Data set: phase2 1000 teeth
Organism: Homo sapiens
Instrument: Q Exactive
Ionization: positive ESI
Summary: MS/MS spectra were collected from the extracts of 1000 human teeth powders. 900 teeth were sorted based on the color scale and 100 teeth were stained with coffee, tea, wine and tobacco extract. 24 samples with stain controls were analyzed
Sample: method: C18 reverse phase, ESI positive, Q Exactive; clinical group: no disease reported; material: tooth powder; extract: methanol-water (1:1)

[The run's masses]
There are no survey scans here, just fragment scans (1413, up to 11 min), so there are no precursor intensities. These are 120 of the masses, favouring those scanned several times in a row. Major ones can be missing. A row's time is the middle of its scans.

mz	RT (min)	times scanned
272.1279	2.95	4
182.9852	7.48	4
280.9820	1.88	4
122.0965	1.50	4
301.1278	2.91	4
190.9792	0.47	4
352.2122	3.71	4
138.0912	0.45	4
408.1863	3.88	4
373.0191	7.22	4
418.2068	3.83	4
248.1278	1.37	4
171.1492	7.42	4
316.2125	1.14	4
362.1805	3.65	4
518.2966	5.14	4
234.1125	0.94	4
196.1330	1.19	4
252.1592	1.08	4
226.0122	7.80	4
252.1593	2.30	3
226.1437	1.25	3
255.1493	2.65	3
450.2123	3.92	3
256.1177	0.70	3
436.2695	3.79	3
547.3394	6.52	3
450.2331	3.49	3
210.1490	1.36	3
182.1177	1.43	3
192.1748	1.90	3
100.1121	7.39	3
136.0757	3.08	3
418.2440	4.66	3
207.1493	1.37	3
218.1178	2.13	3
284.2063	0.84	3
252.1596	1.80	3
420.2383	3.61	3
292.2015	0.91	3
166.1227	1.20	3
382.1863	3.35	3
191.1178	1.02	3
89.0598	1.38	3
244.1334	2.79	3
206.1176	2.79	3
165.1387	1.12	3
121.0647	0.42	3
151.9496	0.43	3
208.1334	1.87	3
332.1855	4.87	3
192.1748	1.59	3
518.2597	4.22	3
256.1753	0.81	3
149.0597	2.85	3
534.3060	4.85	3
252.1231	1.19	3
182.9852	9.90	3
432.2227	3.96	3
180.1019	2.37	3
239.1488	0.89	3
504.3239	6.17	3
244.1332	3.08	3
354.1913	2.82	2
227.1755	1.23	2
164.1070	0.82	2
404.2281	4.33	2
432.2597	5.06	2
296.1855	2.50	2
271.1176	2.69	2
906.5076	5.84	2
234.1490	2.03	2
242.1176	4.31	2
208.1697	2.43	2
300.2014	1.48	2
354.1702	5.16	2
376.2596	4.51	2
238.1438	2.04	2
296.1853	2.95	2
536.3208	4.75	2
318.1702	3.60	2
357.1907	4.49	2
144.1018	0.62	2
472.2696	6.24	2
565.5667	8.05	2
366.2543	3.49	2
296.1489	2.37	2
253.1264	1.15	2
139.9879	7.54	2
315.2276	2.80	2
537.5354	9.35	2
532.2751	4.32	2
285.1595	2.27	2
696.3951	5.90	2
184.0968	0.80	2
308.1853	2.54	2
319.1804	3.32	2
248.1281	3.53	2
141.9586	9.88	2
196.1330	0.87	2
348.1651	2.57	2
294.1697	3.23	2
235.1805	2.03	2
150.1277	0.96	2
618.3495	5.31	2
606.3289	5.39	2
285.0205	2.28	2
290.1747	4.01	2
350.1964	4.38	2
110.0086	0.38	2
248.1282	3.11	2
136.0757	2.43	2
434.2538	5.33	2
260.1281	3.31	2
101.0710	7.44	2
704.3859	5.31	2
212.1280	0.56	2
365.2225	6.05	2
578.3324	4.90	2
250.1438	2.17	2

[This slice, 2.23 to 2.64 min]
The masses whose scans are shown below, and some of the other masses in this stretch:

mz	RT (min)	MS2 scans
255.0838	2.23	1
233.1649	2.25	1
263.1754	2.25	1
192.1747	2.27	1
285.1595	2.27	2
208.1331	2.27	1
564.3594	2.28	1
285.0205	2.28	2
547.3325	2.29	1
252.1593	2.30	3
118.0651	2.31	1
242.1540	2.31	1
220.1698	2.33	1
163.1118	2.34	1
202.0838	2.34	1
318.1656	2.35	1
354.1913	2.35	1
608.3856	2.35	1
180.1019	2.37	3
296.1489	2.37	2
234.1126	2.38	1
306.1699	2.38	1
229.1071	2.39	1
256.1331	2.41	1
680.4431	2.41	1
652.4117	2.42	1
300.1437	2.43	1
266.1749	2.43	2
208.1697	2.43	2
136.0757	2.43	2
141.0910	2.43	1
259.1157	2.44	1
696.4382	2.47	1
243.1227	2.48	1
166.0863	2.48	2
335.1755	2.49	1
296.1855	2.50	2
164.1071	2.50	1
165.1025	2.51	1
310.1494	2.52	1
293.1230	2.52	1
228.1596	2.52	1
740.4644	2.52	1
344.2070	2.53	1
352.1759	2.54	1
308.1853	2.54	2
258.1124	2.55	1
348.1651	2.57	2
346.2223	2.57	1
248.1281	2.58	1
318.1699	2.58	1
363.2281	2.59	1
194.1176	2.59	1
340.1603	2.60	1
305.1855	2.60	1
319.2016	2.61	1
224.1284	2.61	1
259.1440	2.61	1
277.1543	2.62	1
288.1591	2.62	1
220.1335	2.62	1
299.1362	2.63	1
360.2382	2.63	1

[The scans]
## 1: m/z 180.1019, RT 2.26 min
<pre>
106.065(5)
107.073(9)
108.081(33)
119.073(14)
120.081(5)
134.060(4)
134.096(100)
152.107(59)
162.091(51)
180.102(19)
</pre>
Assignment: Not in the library, but it fragments like 2-Hydroxy-N-phenylpropanamide (CC(O)C(=O)Nc1ccccc1) offset by +14.0157 = +CH2. (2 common, 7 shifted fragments) Ion C10H14NO2+, neutral C10H13NO2. Most simply one more CH2 (methylated form or homolog), position undetermined. The formula is firmer than the structure.
Peak assignments: 106.065: C7H8N+ (loss of C3H6O2) | 108.081: C7H10N+ (loss of C3H4O2) | 120.081: C8H10N+ (loss of C2H4O2) | 134.060: C8H8NO+ (loss of C2H6O) | 134.096: C9H12N+ (loss of CH2O2) | 162.091: C10H12NO+ (loss of H2O) | 180.102: precursor

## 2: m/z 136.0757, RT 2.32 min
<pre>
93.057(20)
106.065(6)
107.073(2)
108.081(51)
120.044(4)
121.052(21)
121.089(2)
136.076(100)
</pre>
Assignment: Ion formula C8H10NO+; adduct and structure open.
Peak assignments: 93.057: C6H7N+• | 106.065: C7H8N+ (loss of CH2O) | 108.081: C7H10N+ (loss of CO) | 120.044: C7H6NO+ (loss of CH4) | 121.052: C7H7NO+• | 136.076: precursor

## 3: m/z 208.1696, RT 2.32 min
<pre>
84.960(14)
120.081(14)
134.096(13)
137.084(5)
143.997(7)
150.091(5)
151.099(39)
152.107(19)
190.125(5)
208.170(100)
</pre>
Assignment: C13H22NO+; most likely C13H21NO as [M+H]+. No structure assigned.
Peak assignments: 120.081: C8H10N+ (loss of C5H12O) | 134.096: C9H12N+ (loss of C4H10O) | 137.084: C8H11NO+• | 150.091: C9H12NO+ (loss of C4H10) | 151.099: C9H13NO+• | 152.107: C9H14NO+ (loss of C4H8) | 208.170: precursor

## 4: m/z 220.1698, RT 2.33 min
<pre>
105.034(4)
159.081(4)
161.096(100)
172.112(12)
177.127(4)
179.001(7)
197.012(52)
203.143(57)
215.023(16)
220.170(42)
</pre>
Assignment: C14H22NO+; most likely C14H21NO as [M+H]+. No structure assigned.
Peak assignments: 105.034: C7H5O+ | 161.096: C11H13O+ (loss of C3H9N) | 172.112: C12H14N+ | 177.127: C12H17O+ (loss of C2H5N) | 203.143: C14H19O+ (loss of NH3) | 220.170: precursor

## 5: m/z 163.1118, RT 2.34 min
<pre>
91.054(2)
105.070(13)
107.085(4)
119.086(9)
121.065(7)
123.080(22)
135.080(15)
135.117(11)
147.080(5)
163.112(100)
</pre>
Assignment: Ion formula C11H15O+; adduct and structure open.
Peak assignments: 91.054: C7H7+ (loss of C4H8O) | 105.070: C8H9+ (loss of C3H6O) | 107.085: C8H11+ (loss of C3H4O) | 119.086: C9H11+ (loss of C2H4O) | 121.065: C8H9O+ (loss of C3H6) | 123.080: C8H11O+ (loss of C3H4) | 135.080: C9H11O+ (loss of C2H4) | 135.117: C10H15+ (loss of CO) | 147.080: C10H11O+ (loss of CH4) | 163.112: precursor

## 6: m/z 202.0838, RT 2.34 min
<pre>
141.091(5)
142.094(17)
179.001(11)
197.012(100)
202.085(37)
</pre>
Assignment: Ion formula C10H13NNaO2+; adduct and structure open. Another ion of the same compound would help confirm this. Some main peaks are unassigned, so the spectrum may be mixed.

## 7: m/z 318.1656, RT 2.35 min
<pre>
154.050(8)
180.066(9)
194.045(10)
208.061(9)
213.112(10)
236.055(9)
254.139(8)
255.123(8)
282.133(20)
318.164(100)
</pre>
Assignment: By mass alone: 154.050 C7H8NO3+.

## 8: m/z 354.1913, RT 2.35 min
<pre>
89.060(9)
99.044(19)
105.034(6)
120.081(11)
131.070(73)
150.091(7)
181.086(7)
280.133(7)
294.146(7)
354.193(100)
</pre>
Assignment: C18H28NO6+; most likely C18H27NO6 as [M+H]+. No structure assigned.
Peak assignments: 89.060: C4H9O2+ | 99.044: C5H7O2+ | 105.034: C7H5O+ | 120.081: C8H10N+ | 131.070: C6H11O3+ | 150.091: C9H12NO+ | 181.086: C10H13O3+ | 354.193: precursor

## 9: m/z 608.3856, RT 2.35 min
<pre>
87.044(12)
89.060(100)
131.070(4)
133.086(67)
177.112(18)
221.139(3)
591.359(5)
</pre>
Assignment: Level 3: C26H54O14 | [M+NH4]+ | HO-PEG13-OH or isomer | OCCOCCOCCOCCOCCOCCOCCOCCOCCOCCOCCOCCOCCO.
Peak assignments: 87.044: C4H7O2+ | 89.060: C4H9O2+ | 133.086: C6H13O3+ | 177.112: C8H17O4+ | 221.139: C10H21O5+

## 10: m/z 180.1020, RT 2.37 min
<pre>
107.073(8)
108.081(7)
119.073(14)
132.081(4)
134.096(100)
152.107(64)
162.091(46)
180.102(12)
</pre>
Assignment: Ion formula C10H14NO2+; adduct and structure open. May be an in-source fragment.
Peak assignments: 108.081: C7H10N+ (loss of C3H4O2) | 119.073: C8H9N+• | 134.096: C9H12N+ (loss of CH2O2) | 152.107: C9H14NO+ (loss of CO) | 162.091: C10H12NO+ (loss of H2O) | 180.102: precursor

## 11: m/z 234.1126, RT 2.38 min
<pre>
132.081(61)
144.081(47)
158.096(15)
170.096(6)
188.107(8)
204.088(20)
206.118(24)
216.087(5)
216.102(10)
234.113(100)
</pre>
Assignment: C13H16NO3+; most likely C13H15NO3 as [M+H]+. No structure assigned.
Structure candidates for C13H15NO3 [M+H]+, most likely first: Cc1c(C=O)c2ccccc2n1CC(O)CO (in silico) (11%) | 1-methylspiro[2H-indole-3,4'-oxolane]-2'-carboxylic acid, CN1CC2(COC(C(=O)O)C2)c2ccccc21 (4%) | 2'-(hydroxymethyl)-1-methylspiro[indole-3,4'-oxolane]-2-one, CN1C(=O)C2(COC(CO)C2)c2ccccc21 (3%) | other (82%)
Peak assignments: 132.081: C9H10N+ | 144.081: C10H10N+ (loss of C3H6O3) | 158.096: C11H12N+ (loss of C2H4O3) | 170.096: C12H12N+ (loss of CH2O2 + H2O) | 188.107: C12H14NO+ (loss of CH2O2) | 206.118: C12H16NO2+ (loss of CO) | 216.102: C13H14NO2+ (loss of H2O) | 234.113: precursor

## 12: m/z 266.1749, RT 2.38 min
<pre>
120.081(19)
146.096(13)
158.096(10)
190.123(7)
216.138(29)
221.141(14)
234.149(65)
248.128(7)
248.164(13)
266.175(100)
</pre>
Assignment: Ion formula C15H24NO3+; adduct and structure open.
Peak assignments: 120.081: C8H10N+ | 146.096: C10H12N+ | 190.123: C12H16NO+ (loss of C3H8O2) | 216.138: C14H18NO+ | 234.149: C14H20NO2+ (loss of CH4O) | 248.164: C15H22NO2+ (loss of H2O) | 266.175: precursor

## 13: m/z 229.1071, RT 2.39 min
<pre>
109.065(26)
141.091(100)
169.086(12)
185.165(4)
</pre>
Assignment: C11H17O5+; most likely C11H16O5 as [M+H]+. No structure assigned.
Peak assignments: 109.065: C7H9O+ | 141.091: C8H13O2+ (loss of C3H4O3) | 169.086: C9H13O3+ (loss of C2H4O2)

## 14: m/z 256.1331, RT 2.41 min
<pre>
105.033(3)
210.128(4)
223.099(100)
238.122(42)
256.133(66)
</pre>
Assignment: C16H18NO2+; most likely C16H17NO2 as [M+H]+. No structure assigned.
Structure candidates for C16H17NO2 [M+H]+, most likely first: 2-(N,3,5-trimethylanilino)benzoic acid, Cc1cc(C)cc(N(C)c2ccccc2C(=O)O)c1 (14%) | other (86%)
Peak assignments: 210.128: C15H16N+ (loss of CH2O2) | 223.099: C15H13NO+• | 238.122: C16H16NO+ (loss of H2O) | 256.133: precursor

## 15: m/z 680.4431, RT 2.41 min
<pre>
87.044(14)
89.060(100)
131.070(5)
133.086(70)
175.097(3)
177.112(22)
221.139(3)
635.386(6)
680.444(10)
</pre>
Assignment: C30H66NO15+; most likely C30H62O15 as [M+NH4]+. No structure assigned. Likely class: Organooxygen compounds.
Structure candidates for C30H62O15 [M+NH4]+, most likely first: CCOCCOCCOCCOCCOCCOCCOCCOCCOCCOCCOCCOCCOCCOCCO (43%) | OCCOCCOCCOCCOCCOCCOCCCCOCCOCCOCCOCCOCCOCCOCCO (17%) | other (40%)
Peak assignments: 87.044: C4H7O2+ | 89.060: C4H9O2+ | 131.070: C6H11O3+ | 133.086: C6H13O3+ | 177.112: C8H17O4+ | 635.386: C28H59O15+ (loss of C2H7N) | 680.444: precursor

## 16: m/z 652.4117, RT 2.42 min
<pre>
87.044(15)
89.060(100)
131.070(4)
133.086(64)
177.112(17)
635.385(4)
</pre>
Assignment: [M+NH4]+ of C28H58O15. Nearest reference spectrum HO-PEG14-OH, OCCOCCOCCOCCOCCOCCOCCOCCOCCOCCOCCOCCOCCOCCO; the fit is partial, so an isomer is as likely.
Peak assignments: 87.044: C4H7O2+ | 89.060: C4H9O2+ | 131.070: C6H11O3+ | 133.086: C6H13O3+ | 177.112: C8H17O4+ | 635.385: C28H59O15+ (loss of NH3)

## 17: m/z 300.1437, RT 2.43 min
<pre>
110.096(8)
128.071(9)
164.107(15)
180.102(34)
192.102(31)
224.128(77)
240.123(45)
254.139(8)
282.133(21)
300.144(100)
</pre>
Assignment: C14H22NO6+; most likely C14H21NO6 as [M+H]+. No structure assigned.
Peak assignments: 110.096: C7H12N+ | 128.071: C6H10NO2+ | 164.107: C10H14NO+ | 180.102: C10H14NO2+ | 192.102: C11H14NO2+ | 224.128: C12H18NO3+ (loss of C2H4O3) | 240.123: C12H18NO4+ (loss of C2H4O2) | 254.139: C13H20NO4+ (loss of CH2O2) | 282.133: C14H20NO5+ (loss of H2O) | 300.144: precursor

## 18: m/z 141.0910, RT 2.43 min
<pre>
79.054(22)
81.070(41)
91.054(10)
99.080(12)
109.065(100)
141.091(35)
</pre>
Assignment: Ion formula C8H13O2+; adduct and structure open.
Peak assignments: 79.054: C6H7+ (loss of C2H6O2) | 81.070: C6H9+ (loss of C2H4O2) | 91.054: C7H7+ | 99.080: C6H11O+ (loss of C2H2O) | 109.065: C7H9O+ (loss of CH4O) | 141.091: precursor

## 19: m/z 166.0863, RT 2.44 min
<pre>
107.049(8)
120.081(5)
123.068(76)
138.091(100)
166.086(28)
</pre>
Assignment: C9H12NO2+; most likely C9H11NO2 as [M+H]+. No structure assigned.
Peak assignments: 107.049: C7H7O+ (loss of C2H5NO) | 120.081: C8H10N+ (loss of CH2O2) | 123.068: C7H9NO+• | 138.091: C8H12NO+ (loss of CO) | 166.086: precursor

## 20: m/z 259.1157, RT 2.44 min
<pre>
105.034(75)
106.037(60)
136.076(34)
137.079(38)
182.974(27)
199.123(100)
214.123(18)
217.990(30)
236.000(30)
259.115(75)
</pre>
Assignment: By mass alone: 136.076 C8H10NO+. Possible markers: 136.076 (tyrosine immonium).

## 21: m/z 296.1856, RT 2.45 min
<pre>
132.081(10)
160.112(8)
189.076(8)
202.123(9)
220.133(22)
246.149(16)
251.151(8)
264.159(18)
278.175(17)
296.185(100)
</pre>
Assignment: Ion formula C16H26NO4+; adduct and structure open.
Peak assignments: 132.081: C9H10N+ | 160.112: C11H14N+ | 202.123: C13H16NO+ | 220.133: C13H18NO2+ (loss of C3H8O2) | 246.149: C15H20NO2+ | 251.151: C14H21NO3+• | 264.159: C15H22NO3+ (loss of CH4O) | 278.175: C16H24NO3+ (loss of H2O) | 296.185: precursor

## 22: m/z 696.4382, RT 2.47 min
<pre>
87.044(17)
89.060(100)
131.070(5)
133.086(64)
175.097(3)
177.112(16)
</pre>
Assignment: Likely HO-PEG15-OH, OCCOCCOCCOCCOCCOCCOCCOCCOCCOCCOCCOCCOCCOCCOCCO (C30H62O16, [M+NH4]+). Likely class: Organooxygen compounds.
Structure candidates for C30H62O16 [M+NH4]+, most likely first: HO-PEG15-OH, OCCOCCOCCOCCOCCOCCOCCOCCOCCOCCOCCOCCOCCOCCOCCO (89%) | other (11%)
Peak assignments: 87.044: C4H7O2+ | 89.060: C4H9O2+ (piece *CCOCCO) | 131.070: C6H11O3+ | 133.086: C6H13O3+ (piece *CCOCCOCCO) | 177.112: C8H17O4+ (piece *CCOCCOCCOCCO)

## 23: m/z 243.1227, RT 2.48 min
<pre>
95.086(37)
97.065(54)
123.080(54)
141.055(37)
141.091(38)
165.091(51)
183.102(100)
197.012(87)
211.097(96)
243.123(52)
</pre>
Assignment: C12H19O5+; most likely C12H18O5 as [M+H]+. No structure assigned.
Peak assignments: 95.086: C7H11+ | 97.065: C6H9O+ | 123.080: C8H11O+ | 141.055: C7H9O3+ | 141.091: C8H13O2+ | 165.091: C10H13O2+ (loss of C2H6O3) | 183.102: C10H15O3+ (loss of C2H4O2) | 211.097: C11H15O4+ (loss of CH4O) | 243.123: precursor

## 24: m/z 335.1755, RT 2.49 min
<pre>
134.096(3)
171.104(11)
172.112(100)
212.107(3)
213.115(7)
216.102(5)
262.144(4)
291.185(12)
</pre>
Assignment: Ion formula C21H23N2O2+; adduct and structure open.
Peak assignments: 171.104: C12H13N+• | 172.112: C12H14N+ | 216.102: C13H14NO2+ | 291.185: C20H23N2+ (loss of CO2)

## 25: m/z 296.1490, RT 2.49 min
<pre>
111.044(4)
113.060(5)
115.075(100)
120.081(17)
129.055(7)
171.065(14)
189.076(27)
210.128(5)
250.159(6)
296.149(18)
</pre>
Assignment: Ion formula C15H22NO5+; adduct and structure open.
Peak assignments: 111.044: C6H7O2+ | 113.060: C6H9O2+ | 115.075: C6H11O2+ | 120.081: C8H10N+ | 129.055: C6H9O3+ | 171.065: C8H11O4+ | 189.076: C8H13O5+ | 296.149: precursor

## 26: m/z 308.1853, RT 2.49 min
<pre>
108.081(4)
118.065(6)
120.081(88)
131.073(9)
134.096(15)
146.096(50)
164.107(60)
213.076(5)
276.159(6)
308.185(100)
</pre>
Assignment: Ion formula C17H26NO4+; adduct and structure open.
Peak assignments: 108.081: C7H10N+ | 118.065: C8H8N+ | 120.081: C8H10N+ | 131.073: C9H9N+• | 134.096: C9H12N+ | 146.096: C10H12N+ | 164.107: C10H14NO+ | 276.159: C16H22NO3+ (loss of CH4O) | 308.185: precursor

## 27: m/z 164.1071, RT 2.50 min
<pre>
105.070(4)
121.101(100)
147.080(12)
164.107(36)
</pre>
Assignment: Ion formula C10H14NO+; adduct and structure open. Likely class: Benzene and substituted derivatives.
Peak assignments: 121.101: C9H13+ (loss of HNCO) | 147.080: C10H11O+ (loss of NH3) | 164.107: precursor

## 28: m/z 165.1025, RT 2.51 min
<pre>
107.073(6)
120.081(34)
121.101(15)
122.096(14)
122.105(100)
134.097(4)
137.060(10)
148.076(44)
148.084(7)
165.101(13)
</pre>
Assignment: Ion formula probably C9H13N2O+.

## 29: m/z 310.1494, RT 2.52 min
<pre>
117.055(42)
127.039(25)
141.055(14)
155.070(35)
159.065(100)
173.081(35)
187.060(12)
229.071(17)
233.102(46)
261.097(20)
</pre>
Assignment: C12H24NO8+; most likely C12H20O8 as [M+NH4]+. No structure assigned.
Structure candidates for C12H20O8 [M+NH4]+, most likely first: COC(=O)C1OC(C)(OC)C(C)(OC)OC1C(=O)OC (26%) | COC(=O)C1(OC)OC(C)C(C)OC1(OC)C(=O)OC (4%) | methyl 3-acetyloxy-4,5,6-trimethoxyoxane-2-carboxylate, COC(=O)C1OC(OC)C(OC)C(OC)C1OC(C)=O (4%) | methyl 4-acetyloxy-3,5,6-trimethoxyoxane-2-carboxylate, COC(=O)C1OC(OC)C(OC)C(OC(C)=O)C1OC (3%) | other (63%)
Peak assignments: 117.055: C5H9O3+ | 127.039: C6H7O3+ | 141.055: C7H9O3+ | 155.070: C8H11O3+ | 159.065: C7H11O4+ | 173.081: C8H13O4+ | 229.071: C10H13O6+ | 233.102: C10H17O6+ (loss of C2H7NO2) | 261.097: C11H17O7+

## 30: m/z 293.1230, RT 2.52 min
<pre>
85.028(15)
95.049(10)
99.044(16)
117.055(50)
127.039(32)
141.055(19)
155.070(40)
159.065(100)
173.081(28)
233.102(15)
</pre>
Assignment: Comes out with scan 29, and the two masses fit one molecule, C12H20O8, as [M+NH4]+ there and [M+H]+ here. The ion is then C12H21O8+.
Structure candidates for C12H20O8 [M+H]+, most likely first: COC(=O)C1OC(C)(OC)C(C)(OC)OC1C(=O)OC (19%) | other (81%)
Peak assignments: 85.028: C4H5O2+ | 95.049: C6H7O+ | 99.044: C5H7O2+ | 117.055: C5H9O3+ | 127.039: C6H7O3+ | 141.055: C7H9O3+ | 155.070: C8H11O3+ | 159.065: C7H11O4+ | 173.081: C8H13O4+ | 233.102: C10H17O6+ (loss of C2H4O2)

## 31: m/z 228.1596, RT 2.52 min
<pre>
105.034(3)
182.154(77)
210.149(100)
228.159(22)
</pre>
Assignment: C12H22NO3+; most likely C12H21NO3 as [M+H]+. No structure assigned.
Structure candidates for C12H21NO3 [M+H]+, most likely first: CN(C)C(=O)C1CCC(C)(C(=O)O)C1(C)C (27%) | other (73%)
Peak assignments: 182.154: C11H20NO+ (loss of CH2O2) | 210.149: C12H20NO2+ (loss of H2O) | 228.159: precursor

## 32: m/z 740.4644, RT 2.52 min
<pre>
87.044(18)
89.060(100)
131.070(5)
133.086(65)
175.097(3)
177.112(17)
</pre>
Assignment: Likely HO-PEG16-OH, OCCOCCOCCOCCOCCOCCOCCOCCOCCOCCOCCOCCOCCOCCOCCOCCO (C32H66O17, [M+NH4]+).
Structure candidates for C32H66O17 [M+NH4]+, most likely first: HO-PEG16-OH, OCCOCCOCCOCCOCCOCCOCCOCCOCCOCCOCCOCCOCCOCCOCCOCCO (84%) | other (16%)
Peak assignments: 87.044: C4H7O2+ | 89.060: C4H9O2+ (piece *CCOCCO) | 131.070: C6H11O3+ | 133.086: C6H13O3+ (piece *CCOCCOCCO) | 177.112: C8H17O4+ (piece *CCOCCOCCOCCO)

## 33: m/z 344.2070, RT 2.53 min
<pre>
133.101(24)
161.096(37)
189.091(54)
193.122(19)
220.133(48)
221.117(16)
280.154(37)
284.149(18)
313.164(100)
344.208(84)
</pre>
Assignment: Ion formula probably C17H30NO6+.
Peak assignments: 133.101: C10H13+ | 161.096: C11H13O+ | 189.091: C12H13O2+ | 193.122: C12H17O2+ | 280.154: C15H22NO4+ | 284.149: C14H22NO5+ (loss of C3H8O) | 313.164: C16H25O6+ (loss of CH5N) | 344.208: precursor

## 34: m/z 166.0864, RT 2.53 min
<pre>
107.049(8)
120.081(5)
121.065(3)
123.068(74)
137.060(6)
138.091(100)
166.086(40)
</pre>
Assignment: C9H12NO2+; most likely C9H11NO2 as [M+H]+. No structure assigned.
Peak assignments: 107.049: C7H7O+ (loss of C2H5NO) | 120.081: C8H10N+ (loss of CH2O2) | 123.068: C7H9NO+• | 137.060: C8H9O2+ (loss of CH3N) | 138.091: C8H12NO+ (loss of CO) | 166.086: precursor

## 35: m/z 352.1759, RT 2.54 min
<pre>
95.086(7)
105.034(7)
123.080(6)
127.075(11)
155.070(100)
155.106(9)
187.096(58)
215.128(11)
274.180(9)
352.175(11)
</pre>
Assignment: Ion formula probably C18H26NO6+.
Peak assignments: 95.086: C7H11+ | 105.034: C7H5O+ | 123.080: C8H11O+ | 127.075: C7H11O2+ | 155.070: C8H11O3+ | 155.106: C9H15O2+ | 187.096: C9H15O4+ | 215.128: C11H19O4+ | 274.180: C17H24NO2+ (loss of CH2O4) | 352.175: precursor

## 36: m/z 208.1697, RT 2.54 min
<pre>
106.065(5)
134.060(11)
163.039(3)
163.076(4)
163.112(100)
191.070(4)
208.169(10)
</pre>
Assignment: Ion formula C13H22NO+; adduct and structure open.
Peak assignments: 106.065: C7H8N+ | 163.112: C11H15O+ (loss of C2H7N) | 208.169: precursor

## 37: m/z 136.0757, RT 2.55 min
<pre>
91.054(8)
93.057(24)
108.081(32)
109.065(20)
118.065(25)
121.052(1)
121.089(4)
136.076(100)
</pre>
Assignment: Ion formula C8H10NO+; adduct and structure open. Likely class: Benzene and substituted derivatives.
Peak assignments: 91.054: C7H7+ (loss of CH3NO) | 93.057: C6H7N+• | 108.081: C7H10N+ (loss of CO) | 109.065: C7H9O+ (loss of HCN) | 118.065: C8H8N+ (loss of H2O) | 136.076: precursor

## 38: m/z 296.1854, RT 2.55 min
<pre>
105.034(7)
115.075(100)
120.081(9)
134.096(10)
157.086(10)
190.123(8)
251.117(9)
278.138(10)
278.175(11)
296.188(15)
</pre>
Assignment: Ion formula probably C16H26NO4+.
Peak assignments: 105.034: C7H5O+ | 115.075: C6H11O2+ | 120.081: C8H10N+ | 134.096: C9H12N+ | 157.086: C8H13O3+ | 190.123: C12H16NO+ | 278.175: C16H24NO3+ (loss of H2O) | 296.188: precursor

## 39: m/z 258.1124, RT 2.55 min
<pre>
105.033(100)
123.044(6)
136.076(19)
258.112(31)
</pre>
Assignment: C15H16NO3+; most likely C15H15NO3 as [M+H]+. No structure assigned.
Peak assignments: 105.033: C7H5O+ | 123.044: C7H7O2+ | 136.076: C8H10NO+ | 258.112: precursor

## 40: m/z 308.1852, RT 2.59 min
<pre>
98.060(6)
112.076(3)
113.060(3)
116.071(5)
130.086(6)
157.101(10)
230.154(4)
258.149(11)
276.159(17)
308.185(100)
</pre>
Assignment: Ion formula C17H26NO4+; adduct and structure open.
Peak assignments: 98.060: C5H8NO+ | 112.076: C6H10NO+ | 113.060: C6H9O2+ | 116.071: C5H10NO2+ | 130.086: C6H12NO2+ | 157.101: C12H13+ | 230.154: C15H20NO+ (loss of C2H6O3) | 258.149: C16H20NO2+ | 276.159: C16H22NO3+ (loss of CH4O) | 308.185: precursor

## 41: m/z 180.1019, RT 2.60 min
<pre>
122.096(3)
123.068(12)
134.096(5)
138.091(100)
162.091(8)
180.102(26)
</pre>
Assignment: C10H14NO2+; most likely C10H13NO2 as [M+H]+. No structure assigned.
Peak assignments: 123.068: C7H9NO+• | 134.096: C9H12N+ (loss of CH2O2) | 138.091: C8H12NO+ (loss of C2H2O) | 162.091: C10H12NO+ (loss of H2O) | 180.102: precursor

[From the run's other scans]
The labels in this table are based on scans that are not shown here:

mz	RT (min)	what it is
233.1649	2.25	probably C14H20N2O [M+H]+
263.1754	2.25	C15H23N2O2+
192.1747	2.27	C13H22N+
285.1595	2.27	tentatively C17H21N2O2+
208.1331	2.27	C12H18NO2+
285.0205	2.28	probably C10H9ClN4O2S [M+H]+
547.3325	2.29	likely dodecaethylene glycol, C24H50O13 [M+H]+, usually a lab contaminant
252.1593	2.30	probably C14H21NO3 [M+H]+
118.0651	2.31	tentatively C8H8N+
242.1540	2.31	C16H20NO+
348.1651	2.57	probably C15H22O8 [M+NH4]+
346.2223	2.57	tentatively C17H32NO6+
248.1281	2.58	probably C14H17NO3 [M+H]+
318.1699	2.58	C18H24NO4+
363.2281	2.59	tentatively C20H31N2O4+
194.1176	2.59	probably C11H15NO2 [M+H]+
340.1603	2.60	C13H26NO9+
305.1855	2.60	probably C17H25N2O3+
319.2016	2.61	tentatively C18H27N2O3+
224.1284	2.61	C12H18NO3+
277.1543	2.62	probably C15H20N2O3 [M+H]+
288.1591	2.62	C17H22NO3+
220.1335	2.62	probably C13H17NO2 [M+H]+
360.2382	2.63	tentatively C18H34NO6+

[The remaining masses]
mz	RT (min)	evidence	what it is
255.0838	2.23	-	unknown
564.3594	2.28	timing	probably [M+NH4]+ of the molecule that gives 547.3325 (likely dodecaethylene glycol), usually a lab contaminant
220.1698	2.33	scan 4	probably C14H21NO [M+H]+
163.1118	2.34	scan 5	C11H15O+
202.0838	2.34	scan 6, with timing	probably [M+Na]+ of the molecule that gives 180.1019 (C10H13NO2)
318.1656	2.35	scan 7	unknown
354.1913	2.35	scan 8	probably C18H27NO6 [M+H]+
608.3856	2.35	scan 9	tentatively HO-PEG13-OH or an isomer, C26H54O14 [M+NH4]+, usually a lab contaminant
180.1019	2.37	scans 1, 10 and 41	probably C10H13NO2 [M+H]+
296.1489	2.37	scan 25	C15H22NO5+
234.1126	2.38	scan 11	probably C13H15NO3 [M+H]+
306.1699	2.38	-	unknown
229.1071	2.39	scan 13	probably C11H16O5 [M+H]+
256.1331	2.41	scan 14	probably C16H17NO2 [M+H]+
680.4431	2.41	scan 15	probably C30H62O15 [M+NH4]+
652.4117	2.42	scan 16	tentatively HO-PEG14-OH or an isomer, C28H58O15 [M+NH4]+, usually a lab contaminant
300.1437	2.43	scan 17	probably C14H21NO6 [M+H]+
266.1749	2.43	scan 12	C15H24NO3+
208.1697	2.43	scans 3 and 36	probably C13H21NO [M+H]+
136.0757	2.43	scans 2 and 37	C8H10NO+
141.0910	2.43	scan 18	C8H13O2+
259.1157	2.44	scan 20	unknown
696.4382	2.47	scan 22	likely HO-PEG15-OH, C30H62O16 [M+NH4]+, usually a lab contaminant
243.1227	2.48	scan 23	probably C12H18O5 [M+H]+
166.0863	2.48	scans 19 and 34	probably C9H11NO2 [M+H]+
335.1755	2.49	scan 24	C21H23N2O2+
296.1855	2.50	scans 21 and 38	C16H26NO4+
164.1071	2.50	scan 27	C10H14NO+
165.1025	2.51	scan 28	tentatively C9H13N2O+
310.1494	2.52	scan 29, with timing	probably [M+NH4]+ of the molecule that gives 293.1230 (C12H20O8)
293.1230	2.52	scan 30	probably C12H20O8 [M+H]+
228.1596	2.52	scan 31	probably C12H21NO3 [M+H]+
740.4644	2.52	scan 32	likely HO-PEG16-OH, C32H66O17 [M+NH4]+, usually a lab contaminant
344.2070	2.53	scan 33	tentatively C17H30NO6+
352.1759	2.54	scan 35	tentatively C18H26NO6+
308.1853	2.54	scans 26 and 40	C17H26NO4+
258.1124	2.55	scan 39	probably C15H15NO3 [M+H]+
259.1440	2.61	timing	probably [M+H-H2O]+ of the molecule that gives 277.1543 (C15H20N2O3)
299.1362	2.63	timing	probably [M+Na]+ of the molecule that gives 277.1543 (C15H20N2O3)

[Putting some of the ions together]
- At 2.29 min, 2 masses probably come from one molecule, likely dodecaethylene glycol (C24H50O13), usually a lab contaminant: 547.3325 [M+H]+ and 564.3594 [M+NH4]+.
- At 2.37 min, 2 masses probably come from one molecule, C10H13NO2: 180.1019 [M+H]+ and 202.0838 [M+Na]+.
- At 2.52 min, 2 masses probably come from one molecule, C12H20O8: 293.1230 [M+H]+ and 310.1494 [M+NH4]+.
- At 2.62 min, 3 masses probably come from one molecule, C15H20N2O3: 277.1543 [M+H]+, 299.1362 [M+Na]+ and 259.1440 [M+H-H2O]+.